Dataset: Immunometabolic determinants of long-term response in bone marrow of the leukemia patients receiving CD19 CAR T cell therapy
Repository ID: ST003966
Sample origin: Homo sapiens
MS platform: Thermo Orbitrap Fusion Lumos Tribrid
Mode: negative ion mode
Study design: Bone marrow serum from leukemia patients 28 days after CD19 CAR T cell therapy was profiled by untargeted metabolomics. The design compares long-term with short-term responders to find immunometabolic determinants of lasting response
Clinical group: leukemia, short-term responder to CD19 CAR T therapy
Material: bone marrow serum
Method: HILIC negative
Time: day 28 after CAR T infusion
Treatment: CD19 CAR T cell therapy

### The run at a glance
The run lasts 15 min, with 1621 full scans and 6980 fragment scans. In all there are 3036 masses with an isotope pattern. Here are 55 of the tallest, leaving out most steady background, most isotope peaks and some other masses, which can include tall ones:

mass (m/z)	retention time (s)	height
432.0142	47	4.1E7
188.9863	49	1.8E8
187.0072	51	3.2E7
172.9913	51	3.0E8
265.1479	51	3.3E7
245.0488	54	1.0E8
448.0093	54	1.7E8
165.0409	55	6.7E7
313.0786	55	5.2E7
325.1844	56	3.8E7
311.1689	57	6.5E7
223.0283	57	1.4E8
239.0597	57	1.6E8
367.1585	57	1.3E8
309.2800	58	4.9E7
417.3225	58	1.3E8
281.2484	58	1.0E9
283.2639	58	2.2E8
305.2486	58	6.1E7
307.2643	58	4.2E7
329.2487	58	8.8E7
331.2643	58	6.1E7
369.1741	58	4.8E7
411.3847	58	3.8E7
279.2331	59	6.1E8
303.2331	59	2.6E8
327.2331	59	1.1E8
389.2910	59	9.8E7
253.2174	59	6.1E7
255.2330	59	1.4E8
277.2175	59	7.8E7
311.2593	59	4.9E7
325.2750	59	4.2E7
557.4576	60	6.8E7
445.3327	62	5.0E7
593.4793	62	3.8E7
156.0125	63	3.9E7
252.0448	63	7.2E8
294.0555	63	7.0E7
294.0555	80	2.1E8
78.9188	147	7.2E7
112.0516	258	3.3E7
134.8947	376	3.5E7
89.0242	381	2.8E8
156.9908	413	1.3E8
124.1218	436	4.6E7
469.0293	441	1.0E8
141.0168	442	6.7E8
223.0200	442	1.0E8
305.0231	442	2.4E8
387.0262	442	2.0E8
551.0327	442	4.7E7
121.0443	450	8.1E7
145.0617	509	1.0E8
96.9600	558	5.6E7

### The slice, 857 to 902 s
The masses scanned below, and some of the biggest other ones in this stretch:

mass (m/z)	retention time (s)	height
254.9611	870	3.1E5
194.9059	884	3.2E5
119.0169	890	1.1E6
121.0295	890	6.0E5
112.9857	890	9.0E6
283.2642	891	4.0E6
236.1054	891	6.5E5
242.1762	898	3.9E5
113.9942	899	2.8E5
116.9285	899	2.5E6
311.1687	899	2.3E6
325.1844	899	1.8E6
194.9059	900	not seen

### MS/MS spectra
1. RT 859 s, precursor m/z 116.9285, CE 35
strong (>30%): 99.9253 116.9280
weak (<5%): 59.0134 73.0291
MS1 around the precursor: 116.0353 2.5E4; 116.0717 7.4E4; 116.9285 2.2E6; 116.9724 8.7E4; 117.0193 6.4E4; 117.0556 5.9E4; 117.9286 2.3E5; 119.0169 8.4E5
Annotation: Reads as inorganic or metal-containing ion. This scan alone may not settle the call. Confidence 0.78.

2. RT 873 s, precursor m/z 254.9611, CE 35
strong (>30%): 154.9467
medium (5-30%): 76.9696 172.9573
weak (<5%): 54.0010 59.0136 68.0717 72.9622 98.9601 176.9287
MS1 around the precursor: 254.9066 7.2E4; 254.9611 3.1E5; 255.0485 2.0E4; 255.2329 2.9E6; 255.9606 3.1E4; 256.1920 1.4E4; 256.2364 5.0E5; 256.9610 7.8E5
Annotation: Reads as inorganic or metal-containing ion. Confidence 0.80. The spectrum may be mixed.

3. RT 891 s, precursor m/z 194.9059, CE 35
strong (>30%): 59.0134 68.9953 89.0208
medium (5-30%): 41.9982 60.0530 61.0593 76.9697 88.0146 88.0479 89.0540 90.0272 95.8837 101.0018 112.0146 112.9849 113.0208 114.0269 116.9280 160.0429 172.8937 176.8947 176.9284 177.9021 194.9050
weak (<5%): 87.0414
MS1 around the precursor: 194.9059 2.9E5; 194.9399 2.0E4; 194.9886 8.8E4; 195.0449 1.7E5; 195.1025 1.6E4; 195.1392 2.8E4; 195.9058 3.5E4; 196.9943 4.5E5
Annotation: Unknown. The spectrum may be mixed.

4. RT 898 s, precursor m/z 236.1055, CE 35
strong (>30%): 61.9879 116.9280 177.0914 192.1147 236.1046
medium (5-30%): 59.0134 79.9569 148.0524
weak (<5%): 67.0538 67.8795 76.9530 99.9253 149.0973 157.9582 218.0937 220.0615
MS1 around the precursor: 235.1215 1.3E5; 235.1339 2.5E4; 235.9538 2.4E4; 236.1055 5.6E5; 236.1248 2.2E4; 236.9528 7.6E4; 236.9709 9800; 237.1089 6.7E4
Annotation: Mass differences fit CO2 to 192.1147. Fragments with one fitting formula: 59.0134 C2H3O2-.

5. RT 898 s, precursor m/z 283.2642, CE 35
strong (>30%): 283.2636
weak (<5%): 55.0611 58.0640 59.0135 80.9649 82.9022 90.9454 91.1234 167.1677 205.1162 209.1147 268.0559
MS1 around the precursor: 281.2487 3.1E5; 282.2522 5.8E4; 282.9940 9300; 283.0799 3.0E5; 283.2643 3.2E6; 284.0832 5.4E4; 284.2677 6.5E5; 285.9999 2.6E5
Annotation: C18H35O2-; most likely C18H36O2 as [M-H]-. No structure assigned.

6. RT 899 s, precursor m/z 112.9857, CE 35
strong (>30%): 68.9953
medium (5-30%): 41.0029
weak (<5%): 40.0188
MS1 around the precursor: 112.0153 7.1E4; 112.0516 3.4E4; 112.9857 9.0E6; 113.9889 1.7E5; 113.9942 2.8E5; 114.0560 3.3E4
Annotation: [M-H]- of C2HF3O2; a weak lead is Trifluoroacetic acid, O=C(O)C(F)(F)F or something close to it. Confidence 0.52. Class: Carboxylic acids and derivatives.
Possible structures for C2HF3O2 [M-H]- (probability): Trifluoroacetic acid, O=C(O)C(F)(F)F 0.49; not listed 0.51
Peak assignments: 68.9953 CF3- (CO2 lost)

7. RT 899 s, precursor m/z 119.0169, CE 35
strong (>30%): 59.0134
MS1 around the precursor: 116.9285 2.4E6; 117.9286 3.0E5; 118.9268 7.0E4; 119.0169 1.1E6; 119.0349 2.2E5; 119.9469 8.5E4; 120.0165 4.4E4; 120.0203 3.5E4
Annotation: Tentative composition C4H7O2S-. Another ion of the same compound would help confirm this. Confidence 0.75.
Peak assignments: 59.0134 C2H3O2- (C2H4S lost)

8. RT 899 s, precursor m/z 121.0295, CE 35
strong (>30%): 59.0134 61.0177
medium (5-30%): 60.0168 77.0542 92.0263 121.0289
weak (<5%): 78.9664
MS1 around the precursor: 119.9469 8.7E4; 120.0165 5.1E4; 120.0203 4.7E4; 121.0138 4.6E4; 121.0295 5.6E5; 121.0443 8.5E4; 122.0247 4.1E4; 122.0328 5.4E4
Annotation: C7H5O2-; most likely C7H6O2 as [M-H]-. No structure assigned.

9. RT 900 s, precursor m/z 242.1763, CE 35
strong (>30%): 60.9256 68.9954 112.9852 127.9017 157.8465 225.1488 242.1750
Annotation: Composition C13H24NO3-; not identified further. This scan alone may not settle the call. Much of the strong signal is not assigned to this ion.

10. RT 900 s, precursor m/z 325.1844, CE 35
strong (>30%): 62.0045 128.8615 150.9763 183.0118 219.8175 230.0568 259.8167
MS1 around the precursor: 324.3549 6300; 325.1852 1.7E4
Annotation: Composition C18H29O3S-; not identified further. This scan alone may not settle the call. Much of the strong signal is not assigned to this ion.

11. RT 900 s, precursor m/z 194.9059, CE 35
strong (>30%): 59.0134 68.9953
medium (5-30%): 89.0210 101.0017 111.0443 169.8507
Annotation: Not annotated.

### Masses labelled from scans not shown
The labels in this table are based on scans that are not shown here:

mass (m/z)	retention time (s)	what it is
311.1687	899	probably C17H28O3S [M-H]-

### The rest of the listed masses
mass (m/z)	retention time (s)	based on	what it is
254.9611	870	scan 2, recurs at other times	probably an inorganic or metal-containing ion (perhaps background, or a peak's tail)
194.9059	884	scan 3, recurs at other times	no label (perhaps background, or a peak's tail)
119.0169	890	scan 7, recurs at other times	tentatively C4H7O2S- (perhaps background, or a peak's tail)
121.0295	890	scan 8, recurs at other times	probably C7H6O2 [M-H]- (perhaps background, or a peak's tail)
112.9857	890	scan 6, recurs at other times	tentatively Trifluoroacetic acid or an isomer, C2HF3O2 [M-H]-, usually a lab contaminant (perhaps background, or a peak's tail)
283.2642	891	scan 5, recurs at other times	probably C18H36O2 [M-H]- (perhaps background, or a peak's tail)
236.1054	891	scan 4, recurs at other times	no label (perhaps background, or a peak's tail)
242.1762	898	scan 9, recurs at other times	probably C13H24NO3- (the spectrum may be mixed) (perhaps background, or a peak's tail)
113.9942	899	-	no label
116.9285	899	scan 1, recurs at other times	probably an inorganic or metal-containing ion (perhaps background, or a peak's tail)
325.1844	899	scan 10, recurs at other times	probably C18H29O3S- (the spectrum may be mixed) (perhaps background, or a peak's tail)
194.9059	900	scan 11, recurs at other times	no label (perhaps background, or a peak's tail)